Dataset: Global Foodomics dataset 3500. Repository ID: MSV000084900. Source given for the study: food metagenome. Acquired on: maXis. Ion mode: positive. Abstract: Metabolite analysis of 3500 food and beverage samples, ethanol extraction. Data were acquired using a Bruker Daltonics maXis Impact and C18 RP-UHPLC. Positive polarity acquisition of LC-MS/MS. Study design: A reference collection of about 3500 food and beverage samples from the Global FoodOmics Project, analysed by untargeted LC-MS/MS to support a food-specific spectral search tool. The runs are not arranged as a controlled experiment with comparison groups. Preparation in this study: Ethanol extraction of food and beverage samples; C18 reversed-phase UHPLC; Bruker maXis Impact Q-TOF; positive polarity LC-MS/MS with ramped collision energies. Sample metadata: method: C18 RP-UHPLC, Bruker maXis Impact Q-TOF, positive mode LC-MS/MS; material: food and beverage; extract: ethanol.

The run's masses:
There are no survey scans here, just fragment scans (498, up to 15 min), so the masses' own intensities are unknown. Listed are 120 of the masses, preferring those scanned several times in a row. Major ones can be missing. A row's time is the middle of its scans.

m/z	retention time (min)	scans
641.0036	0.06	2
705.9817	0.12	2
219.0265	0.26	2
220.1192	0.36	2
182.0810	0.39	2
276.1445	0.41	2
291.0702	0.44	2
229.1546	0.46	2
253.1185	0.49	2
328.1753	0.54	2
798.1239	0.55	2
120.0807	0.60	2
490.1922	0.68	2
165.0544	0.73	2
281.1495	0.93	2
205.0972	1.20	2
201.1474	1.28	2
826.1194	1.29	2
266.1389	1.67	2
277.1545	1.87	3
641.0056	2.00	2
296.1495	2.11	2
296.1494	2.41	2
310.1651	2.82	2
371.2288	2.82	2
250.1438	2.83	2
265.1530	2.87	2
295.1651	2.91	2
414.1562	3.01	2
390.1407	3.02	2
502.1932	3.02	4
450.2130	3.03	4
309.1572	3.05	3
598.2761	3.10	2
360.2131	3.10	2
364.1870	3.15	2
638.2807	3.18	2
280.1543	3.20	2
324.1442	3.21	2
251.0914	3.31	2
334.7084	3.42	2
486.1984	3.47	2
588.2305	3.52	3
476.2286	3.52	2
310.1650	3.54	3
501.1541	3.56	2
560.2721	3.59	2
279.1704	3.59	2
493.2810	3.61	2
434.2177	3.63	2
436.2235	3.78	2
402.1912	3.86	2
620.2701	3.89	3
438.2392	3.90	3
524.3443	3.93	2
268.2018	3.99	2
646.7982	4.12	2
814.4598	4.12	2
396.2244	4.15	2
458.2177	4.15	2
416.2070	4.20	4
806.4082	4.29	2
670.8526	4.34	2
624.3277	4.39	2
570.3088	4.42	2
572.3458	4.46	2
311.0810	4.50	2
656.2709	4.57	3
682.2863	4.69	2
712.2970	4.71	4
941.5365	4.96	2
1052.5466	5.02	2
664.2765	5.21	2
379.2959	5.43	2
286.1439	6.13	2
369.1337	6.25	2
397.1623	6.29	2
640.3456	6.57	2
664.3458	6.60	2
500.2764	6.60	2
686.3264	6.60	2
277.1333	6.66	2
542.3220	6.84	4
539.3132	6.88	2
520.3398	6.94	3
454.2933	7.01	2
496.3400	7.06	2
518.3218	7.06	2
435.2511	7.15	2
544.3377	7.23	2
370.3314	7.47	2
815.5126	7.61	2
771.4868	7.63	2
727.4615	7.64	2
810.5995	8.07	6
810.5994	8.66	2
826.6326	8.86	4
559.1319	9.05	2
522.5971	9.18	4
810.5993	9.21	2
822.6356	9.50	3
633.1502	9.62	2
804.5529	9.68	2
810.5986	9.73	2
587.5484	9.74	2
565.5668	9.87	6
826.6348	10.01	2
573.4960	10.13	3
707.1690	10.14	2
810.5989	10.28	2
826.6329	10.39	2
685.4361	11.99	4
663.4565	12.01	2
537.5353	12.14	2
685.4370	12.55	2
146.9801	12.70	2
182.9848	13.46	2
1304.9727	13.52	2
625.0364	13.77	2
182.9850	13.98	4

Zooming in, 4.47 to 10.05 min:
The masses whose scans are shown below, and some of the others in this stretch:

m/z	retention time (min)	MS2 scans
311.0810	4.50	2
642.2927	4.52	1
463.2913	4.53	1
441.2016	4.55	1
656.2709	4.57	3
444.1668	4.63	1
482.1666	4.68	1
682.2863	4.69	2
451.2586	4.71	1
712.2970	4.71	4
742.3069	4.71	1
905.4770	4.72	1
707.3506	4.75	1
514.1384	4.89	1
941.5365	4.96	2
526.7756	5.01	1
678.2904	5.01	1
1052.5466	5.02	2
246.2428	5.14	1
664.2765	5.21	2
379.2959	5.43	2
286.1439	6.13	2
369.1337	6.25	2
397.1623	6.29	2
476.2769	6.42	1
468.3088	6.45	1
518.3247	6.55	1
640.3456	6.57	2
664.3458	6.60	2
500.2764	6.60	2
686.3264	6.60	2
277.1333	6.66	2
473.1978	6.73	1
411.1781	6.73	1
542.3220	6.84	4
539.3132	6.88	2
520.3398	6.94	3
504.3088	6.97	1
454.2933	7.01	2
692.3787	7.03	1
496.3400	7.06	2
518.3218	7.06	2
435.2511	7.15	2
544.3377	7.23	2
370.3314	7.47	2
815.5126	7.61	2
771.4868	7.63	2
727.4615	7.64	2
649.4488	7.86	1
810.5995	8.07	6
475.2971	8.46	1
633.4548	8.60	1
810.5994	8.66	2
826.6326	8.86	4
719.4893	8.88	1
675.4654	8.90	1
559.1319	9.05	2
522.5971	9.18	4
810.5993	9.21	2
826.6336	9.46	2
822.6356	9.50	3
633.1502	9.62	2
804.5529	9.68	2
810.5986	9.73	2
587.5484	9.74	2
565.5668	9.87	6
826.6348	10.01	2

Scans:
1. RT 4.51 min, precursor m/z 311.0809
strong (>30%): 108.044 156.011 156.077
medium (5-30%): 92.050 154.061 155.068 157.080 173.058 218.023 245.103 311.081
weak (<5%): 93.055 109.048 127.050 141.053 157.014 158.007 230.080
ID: Likely Sulfadimethoxine, COc1cc(NS(=O)(=O)c2ccc(N)cc2)nc(OC)n1 (C12H14N4O4S, [M+H]+). Class: Benzene and substituted derivatives.
Chance of each structure for C12H14N4O4S [M+H]+:
Sulfadimethoxine, COc1cc(NS(=O)(=O)c2ccc(N)cc2)nc(OC)n1 79%
sulphamoprine, COc1cc(OC)nc(NS(=O)(=O)c2ccc(N)cc2)n1 9%
Sulfadoxine, COc1ncnc(NS(=O)(=O)c2ccc(N)cc2)c1OC 5%
something else 7%
Fragment ions:
311.081 = precursor
245.103 = C12H13N4O2+ (loss of H2O2S)
218.023 = C6H8N3O4S+ (loss of C6H7N)
156.077 = C6H10N3O2+ (loss of C6H5NO2S)
156.011 = C6H6NO2S+ (loss of C6H9N3O2)
154.061 = C6H8N3O2+ (loss of C6H7NO2S)
127.050 = C5H7N2O2+ (loss of C7H8N2O2S)
108.044 = C6H6NO+
92.050 = C6H6N+

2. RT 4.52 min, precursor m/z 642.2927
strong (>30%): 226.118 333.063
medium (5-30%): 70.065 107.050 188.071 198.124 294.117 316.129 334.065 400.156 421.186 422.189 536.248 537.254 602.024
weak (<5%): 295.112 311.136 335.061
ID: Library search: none. No confident formula. Small ions: 107.050 C7H7O+, 70.065 C4H8N+.

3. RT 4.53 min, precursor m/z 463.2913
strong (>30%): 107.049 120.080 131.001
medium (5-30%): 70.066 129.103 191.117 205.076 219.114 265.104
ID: Likely formula C24H38N4O5 ([M+H]+, ion C24H39N4O5+). Class: Polypeptides. This scan alone may not settle the call.
Chance of each structure for C24H38N4O5 [M+H]+:
CC(C)CC(NC(=O)C(CC(C)C)NC(=O)C(Cc1ccccc1)NC(=O)C(C)N)C(=O)O (in silico) 7%
CCC(C)C(NC(=O)C(CC(C)C)NC(=O)C(Cc1ccccc1)NC(=O)C(C)N)C(=O)O (in silico) 3%
something else 90%
Fragment ions:
205.076 = C14H9N2+
129.103 = C6H13N2O+
120.080 = C8H10N+
107.049 = C7H7O+
70.066 = C4H8N+

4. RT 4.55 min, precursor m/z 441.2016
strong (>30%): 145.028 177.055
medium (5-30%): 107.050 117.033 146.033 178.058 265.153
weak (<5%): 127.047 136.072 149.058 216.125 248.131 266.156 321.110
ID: [M+H]+ of C24H28N2O6. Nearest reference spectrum Diferuloyl putrescine, C(=O)(C=Cc1ccc(O)c(OC)c1)NCCCCNC(=O)C=Cc1ccc(O)c(OC)c1; the fit is partial, so an isomer is as likely. Compound class: Phenols.
Fragment ions:
177.055 = C10H9O3+
145.028 = C9H5O2+
117.033 = C8H5O+

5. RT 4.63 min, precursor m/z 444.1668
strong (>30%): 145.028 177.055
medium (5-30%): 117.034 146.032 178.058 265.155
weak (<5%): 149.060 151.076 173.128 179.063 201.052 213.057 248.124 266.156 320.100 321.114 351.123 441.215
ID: Ion formula C23H26NO8+; adduct and structure open. Class: Cinnamic acids and derivatives.
Fragment ions:
177.055 = C10H9O3+
145.028 = C9H5O2+
117.034 = C8H5O+

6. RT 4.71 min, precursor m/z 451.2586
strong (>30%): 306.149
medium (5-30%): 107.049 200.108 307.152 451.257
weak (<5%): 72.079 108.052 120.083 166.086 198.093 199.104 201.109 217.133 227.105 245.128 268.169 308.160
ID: Tentative composition C27H35N2O4+.
Fragment ions:
451.257 = precursor
306.149 = C20H20NO2+ (loss of C7H15NO2)
200.108 = C13H14NO+
107.049 = C7H7O+

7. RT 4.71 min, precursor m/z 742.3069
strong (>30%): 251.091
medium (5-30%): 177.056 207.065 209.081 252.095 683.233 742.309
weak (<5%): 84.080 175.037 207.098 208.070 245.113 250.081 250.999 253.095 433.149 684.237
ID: Tentative composition C38H48NO14+. Another ion of the same compound would help confirm this.
Fragment ions:
742.309 = precursor
683.233 = C35H39O14+ (loss of C3H9N)
251.091 = C13H15O5+
209.081 = C11H13O4+
207.065 = C11H11O4+
177.056 = C13H7N+•

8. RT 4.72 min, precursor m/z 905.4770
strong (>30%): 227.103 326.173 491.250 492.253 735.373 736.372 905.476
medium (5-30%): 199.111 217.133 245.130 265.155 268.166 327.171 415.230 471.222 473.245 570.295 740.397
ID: [M+H]+ of C46H64N8O11; probably CC(NC(=O)C(N)C(C)C)C(=O)N1CCCC1C(=O)NC(Cc1ccccc1)C(=O)N1CCCC1C(=O)NC(CCC(=O)O)C(=O)NC(C(=O)NC(Cc1ccccc1)C(=O)O)C(C)C or a near isomer. Class: Carboxylic acids and derivatives.
Fragment ions:
905.476 = precursor
570.295 = C34H40N3O5+
327.171 = C19H23N2O3+
326.173 = C16H20N7O+
268.166 = C13H22N3O3+
265.155 = C14H21N2O3+
217.133 = C13H17N2O+
199.111 = C14H15O+

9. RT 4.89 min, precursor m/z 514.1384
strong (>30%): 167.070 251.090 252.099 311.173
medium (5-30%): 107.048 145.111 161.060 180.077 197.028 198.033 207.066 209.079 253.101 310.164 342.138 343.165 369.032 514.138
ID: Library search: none. No confident formula. Small ions: 167.070 C9H11O3+.

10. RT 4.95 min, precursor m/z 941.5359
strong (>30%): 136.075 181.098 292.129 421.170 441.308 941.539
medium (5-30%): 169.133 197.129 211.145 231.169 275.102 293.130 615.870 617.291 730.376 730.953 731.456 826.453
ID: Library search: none. No confident formula. Small ions: 136.075 C8H10NO+. Often a marker: 136.075 (tyrosine immonium); isomers are possible.

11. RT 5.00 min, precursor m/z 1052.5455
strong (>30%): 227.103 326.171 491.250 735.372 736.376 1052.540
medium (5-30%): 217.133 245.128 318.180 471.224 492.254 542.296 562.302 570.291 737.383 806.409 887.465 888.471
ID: Tentatively CC(NC(=O)C(NC(=O)C(N)Cc1ccccc1)C(C)C)C(=O)N1CCCC1C(=O)NC(Cc1ccccc1)C(=O)N1CCCC1C(=O)NC(CCC(=O)O)C(=O)NC(C(=O)NC(Cc1ccccc1)C(=O)O)C(C)C or a related isomer (C55H73N9O12, [M+H]+). Class: Carboxylic acids and derivatives.
Fragment ions:
1052.540 = precursor
888.471 = C46H64N8O10+•
887.465 = C46H63N8O10+ (loss of C9H11NO2)
326.171 = C15H24N3O5+
318.180 = C17H24N3O3+
245.128 = C14H17N2O2+
217.133 = C13H17N2O+

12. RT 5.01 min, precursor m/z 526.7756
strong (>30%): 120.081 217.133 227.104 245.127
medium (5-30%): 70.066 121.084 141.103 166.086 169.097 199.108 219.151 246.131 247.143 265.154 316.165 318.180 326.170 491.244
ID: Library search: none. No confident formula. Small ions: 169.097 C8H13N2O2+, 166.086 C9H12NO2+, 120.081 C8H10N+. Often a marker: 120.081 (phenylalanine immonium); isomers are possible.

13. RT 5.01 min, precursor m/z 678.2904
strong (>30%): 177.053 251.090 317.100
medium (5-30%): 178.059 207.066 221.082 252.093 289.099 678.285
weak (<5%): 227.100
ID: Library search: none. No confident formula.

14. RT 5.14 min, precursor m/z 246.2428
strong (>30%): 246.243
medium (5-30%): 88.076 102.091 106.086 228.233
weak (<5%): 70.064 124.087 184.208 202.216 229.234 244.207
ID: Ion formula C14H32NO2+; adduct and structure open.

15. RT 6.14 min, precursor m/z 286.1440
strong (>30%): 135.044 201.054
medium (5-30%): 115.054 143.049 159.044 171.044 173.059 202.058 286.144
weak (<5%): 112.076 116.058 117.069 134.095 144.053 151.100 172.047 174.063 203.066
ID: Piperine, C17H19NO3, [M+H]+, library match (level 2). SMILES O=C(C=CC=Cc1ccc2c(c1)OCO2)N1CCCCC1. Class: Alkaloids and derivatives.
Fragment ions:
286.144 = precursor
201.054 = C12H9O3+ (loss of C5H11N)
173.059 = C11H9O2+ (loss of C6H11NO)
171.044 = C11H7O2+ (loss of C6H13NO)
159.044 = C10H7O2+ (loss of C7H13NO)
143.049 = C10H7O+ (loss of C7H13NO2)
135.044 = C8H7O2+ (loss of C9H13NO)
115.054 = C9H7+ (loss of C8H13NO3)
112.076 = C6H10NO+ (loss of C11H10O2)

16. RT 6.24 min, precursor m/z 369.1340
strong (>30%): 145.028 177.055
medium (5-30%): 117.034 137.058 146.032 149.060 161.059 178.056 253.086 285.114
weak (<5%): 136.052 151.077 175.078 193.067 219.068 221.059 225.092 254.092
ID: C21H20O6, seen as [M+H]+. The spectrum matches curcumin, COc1cc(C=CC(=O)CC(=O)C=Cc2ccc(O)c(OC)c2)ccc1O (MSI level 2). Could also be COc1cc(C=CC(=O)C=C(O)C=Cc2ccc(O)c(OC)c2)ccc1O. Compound class: Diarylheptanoids.
Fragment ions:
253.086 = C16H13O3+ (loss of C5H8O3)
225.092 = C15H13O2+ (loss of C6H8O4)
221.059 = C15H9O2+ (loss of C6H12O4)
177.055 = C10H9O3+ (loss of C11H12O3)
161.059 = C10H9O2+
149.060 = C9H9O2+
145.028 = C9H5O2+
117.034 = C8H5O+

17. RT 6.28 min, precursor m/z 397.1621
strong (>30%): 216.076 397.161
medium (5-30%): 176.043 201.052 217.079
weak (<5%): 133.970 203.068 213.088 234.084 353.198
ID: 4-[2-(2,6-dimethoxy-4-prop-2-enylphenoxy)-1-hydroxypropyl]-2-methoxyphenol, C21H26O6, [M+Na]+, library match (level 2). SMILES C=CCc1cc(OC)c(OC(C)C(O)c2ccc(O)c(OC)c2)c(OC)c1. Compound class: Lignans, neolignans and related compounds.
Fragment ions:
397.161 = precursor
216.076 = C11H13NaO3+•
213.088 = C12H14NaO2+ (loss of C9H12O4)
203.068 = C10H12NaO3+ (loss of C11H14O3)
201.052 = C10H10NaO3+ (loss of C11H16O3)

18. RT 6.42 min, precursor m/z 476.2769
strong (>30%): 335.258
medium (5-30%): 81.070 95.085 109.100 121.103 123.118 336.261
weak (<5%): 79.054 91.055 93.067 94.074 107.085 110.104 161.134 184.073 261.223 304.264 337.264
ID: Fragments are those of a lysophosphatidylethanolamine. Mass fits LPE 18:3, C23H42NO7P, as [M+H]+.
Fragment ions:
335.258 = C21H35O3+ (loss of C2H8NO4P)
304.264 = C20H34NO+ (loss of C3H9O6P)
109.100 = C8H13+
107.085 = C8H11+
95.085 = C7H11+
91.055 = C7H7+
81.070 = C6H9+
79.054 = C6H7+

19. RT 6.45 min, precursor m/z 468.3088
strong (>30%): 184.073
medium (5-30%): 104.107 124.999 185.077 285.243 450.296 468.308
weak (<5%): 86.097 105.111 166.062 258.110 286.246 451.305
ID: Fragments are those of a lysophosphatidylcholine. Mass fits LPC 14:0, C22H46NO7P, as [M+H]+.
Fragment ions:
468.308 = precursor
285.243 = C17H33O3+ (loss of C5H14NO4P)
184.073 = C5H15NO4P+
124.999 = C2H6O4P+
104.107 = C5H14NO+
86.097 = C5H12N+

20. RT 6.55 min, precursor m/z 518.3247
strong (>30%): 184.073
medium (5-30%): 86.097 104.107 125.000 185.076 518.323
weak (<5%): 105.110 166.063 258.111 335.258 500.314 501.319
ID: Lipid: LPC 18:3 (C26H48NO7P, [M+H]+).
Fragment ions:
518.323 = precursor
500.314 = C26H47NO6P+ (loss of H2O)
184.073 = C5H15NO4P+
125.000 = C2H6O4P+
104.107 = C5H14NO+
86.097 = C5H12N+

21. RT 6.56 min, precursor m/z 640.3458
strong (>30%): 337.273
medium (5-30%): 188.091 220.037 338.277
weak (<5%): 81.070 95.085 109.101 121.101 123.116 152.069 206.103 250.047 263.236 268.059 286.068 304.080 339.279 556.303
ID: Ion formula C29H55NO12P+; adduct and structure open. Class: Glycerophospholipids.
Fragment ions:
337.273 = C21H37O3+
268.059 = C8H15NO7P+
220.037 = C7H11NO5P+
188.091 = C8H14NO4+

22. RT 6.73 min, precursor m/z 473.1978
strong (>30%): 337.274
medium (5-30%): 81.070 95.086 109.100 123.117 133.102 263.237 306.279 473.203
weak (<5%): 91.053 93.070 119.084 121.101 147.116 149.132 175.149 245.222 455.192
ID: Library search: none. No confident formula. Small ions: 123.117 C9H15+, 81.070 C6H9+.

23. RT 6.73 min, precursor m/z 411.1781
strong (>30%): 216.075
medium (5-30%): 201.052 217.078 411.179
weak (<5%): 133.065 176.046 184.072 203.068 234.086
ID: Likely formula C22H28O6 ([M+Na]+, ion C22H28NaO6+).
Fragment ions:
411.179 = precursor
216.075 = C11H13NaO3+•
201.052 = C10H10NaO3+
133.065 = C9H9O+

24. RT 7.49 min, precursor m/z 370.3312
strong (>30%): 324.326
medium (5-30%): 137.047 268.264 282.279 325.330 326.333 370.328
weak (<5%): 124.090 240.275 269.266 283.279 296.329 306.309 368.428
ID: Likely formula C22H43NO3 ([M+H]+, ion C22H44NO3+).
Fragment ions:
370.328 = precursor
324.326 = C21H42NO+ (loss of CH2O2)
282.279 = C18H36NO+ (loss of C4H8O2)

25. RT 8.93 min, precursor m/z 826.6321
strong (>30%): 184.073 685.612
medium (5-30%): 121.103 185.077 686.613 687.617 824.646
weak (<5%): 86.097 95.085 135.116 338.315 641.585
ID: Ion formula C47H89NO8P+; adduct and structure open. Class: Glycerophospholipids.
Fragment ions:
685.612 = C45H81O4+ (loss of C2H8NO4P)
184.073 = C5H15NO4P+
135.116 = C10H15+
86.097 = C5H12N+

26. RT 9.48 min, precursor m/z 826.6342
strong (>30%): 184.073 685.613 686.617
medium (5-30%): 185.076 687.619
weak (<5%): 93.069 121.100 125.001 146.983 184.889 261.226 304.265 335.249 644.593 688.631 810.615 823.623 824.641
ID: Tentative composition C47H89NO8P+. Class: Glycerophospholipids.
Fragment ions:
685.613 = C45H81O4+ (loss of C2H8NO4P)
184.073 = C5H15NO4P+

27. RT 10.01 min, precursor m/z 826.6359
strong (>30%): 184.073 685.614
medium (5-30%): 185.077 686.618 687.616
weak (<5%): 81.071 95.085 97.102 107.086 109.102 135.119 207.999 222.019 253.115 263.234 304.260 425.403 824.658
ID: Tentative composition C47H89NO8P+. Class: Glycerophospholipids.
Fragment ions:
685.614 = C45H81O4+ (loss of C2H8NO4P)
184.073 = C5H15NO4P+
95.085 = C7H11+

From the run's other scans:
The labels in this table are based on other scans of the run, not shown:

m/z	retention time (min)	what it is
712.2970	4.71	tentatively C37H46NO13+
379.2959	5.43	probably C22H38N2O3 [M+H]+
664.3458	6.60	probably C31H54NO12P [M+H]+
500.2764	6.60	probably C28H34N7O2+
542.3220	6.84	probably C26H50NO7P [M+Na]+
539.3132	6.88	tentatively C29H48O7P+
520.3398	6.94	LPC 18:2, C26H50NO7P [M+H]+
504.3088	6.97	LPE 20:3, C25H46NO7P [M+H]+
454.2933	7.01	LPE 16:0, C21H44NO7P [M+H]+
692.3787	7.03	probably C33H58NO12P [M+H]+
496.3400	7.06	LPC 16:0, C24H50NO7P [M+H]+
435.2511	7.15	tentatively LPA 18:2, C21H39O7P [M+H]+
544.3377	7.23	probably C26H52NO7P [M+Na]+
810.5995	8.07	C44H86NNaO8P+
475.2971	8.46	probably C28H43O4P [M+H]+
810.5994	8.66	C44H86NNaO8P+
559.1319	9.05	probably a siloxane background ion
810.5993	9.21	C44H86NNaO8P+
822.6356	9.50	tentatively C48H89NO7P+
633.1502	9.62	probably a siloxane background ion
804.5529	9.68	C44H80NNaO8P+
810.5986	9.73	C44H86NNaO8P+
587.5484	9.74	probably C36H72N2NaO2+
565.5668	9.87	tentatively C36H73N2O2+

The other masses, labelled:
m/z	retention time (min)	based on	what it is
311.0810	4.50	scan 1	likely Sulfadimethoxine, C12H14N4O4S [M+H]+, often an added standard
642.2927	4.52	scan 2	unknown
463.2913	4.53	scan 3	probably C24H38N4O5 [M+H]+
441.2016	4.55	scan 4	tentatively Diferuloyl putrescine or an isomer, C24H28N2O6 [M+H]+
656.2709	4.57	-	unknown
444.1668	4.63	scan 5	C23H26NO8+
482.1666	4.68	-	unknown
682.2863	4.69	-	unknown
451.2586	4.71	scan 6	tentatively C27H35N2O4+
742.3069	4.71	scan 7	tentatively C38H48NO14+
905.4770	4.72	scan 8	likely CC(NC(=O)C(N)C(C)C)C(=O)N1CCCC1C(=O)NC(Cc1ccccc1)C(=O)N1CCCC1C(=O)NC(CCC(=O)O)C(=O)NC(C(=O)NC(Cc1ccccc1)C(=O)O)C(C)C or an isomer, C46H64N8O11 [M+H]+
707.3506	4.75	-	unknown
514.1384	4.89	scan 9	unknown
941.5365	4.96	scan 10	unknown
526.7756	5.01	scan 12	unknown
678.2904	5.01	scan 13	unknown
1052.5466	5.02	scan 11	tentatively CC(NC(=O)C(NC(=O)C(N)Cc1ccccc1)C(C)C)C(=O)N1CCCC1C(=O)NC(Cc1ccccc1)C(=O)N1CCCC1C(=O)NC(CCC(=O)O)C(=O)NC(C(=O)NC(Cc1ccccc1)C(=O)O)C(C)C or an isomer, C55H73N9O12 [M+H]+
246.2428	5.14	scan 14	probably C14H32NO2+
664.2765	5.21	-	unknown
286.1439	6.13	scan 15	putatively Piperine, C17H19NO3 [M+H]+
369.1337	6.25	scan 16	putatively curcumin or an isomer, C21H20O6 [M+H]+
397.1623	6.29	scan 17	putatively 4-[2-(2,6-dimethoxy-4-prop-2-enylphenoxy)-1-hydroxypropyl]-2-methoxyphenol, C21H26O6 [M+Na]+
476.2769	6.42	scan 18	LPE 18:3, C23H42NO7P [M+H]+
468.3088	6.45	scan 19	LPC 14:0, C22H46NO7P [M+H]+
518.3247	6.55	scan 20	LPC 18:3, C26H48NO7P [M+H]+
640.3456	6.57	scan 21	C29H55NO12P+
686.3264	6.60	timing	probably [M+Na]+ of the molecule that gives 664.3458 (C31H54NO12P)
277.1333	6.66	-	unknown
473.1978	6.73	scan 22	unknown
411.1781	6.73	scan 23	probably C22H28O6 [M+Na]+
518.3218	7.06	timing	probably [M+Na]+ of the molecule that gives 496.3400 (LPC 16:0)
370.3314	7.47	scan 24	probably C22H43NO3 [M+H]+
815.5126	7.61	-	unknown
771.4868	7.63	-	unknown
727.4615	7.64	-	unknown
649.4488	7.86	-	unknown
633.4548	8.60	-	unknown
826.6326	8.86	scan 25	C47H89NO8P+
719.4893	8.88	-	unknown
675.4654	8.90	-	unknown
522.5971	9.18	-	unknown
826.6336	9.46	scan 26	tentatively C47H89NO8P+
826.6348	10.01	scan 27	tentatively C47H89NO8P+

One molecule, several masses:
- At 6.60 min, 2 masses probably come from one molecule, C31H54NO12P: 664.3458 [M+H]+ and 686.3264 [M+Na]+.
- At 7.06 min, 2 masses probably come from one molecule, LPC 16:0 (C24H50NO7P): 496.3400 [M+H]+ and 518.3218 [M+Na]+.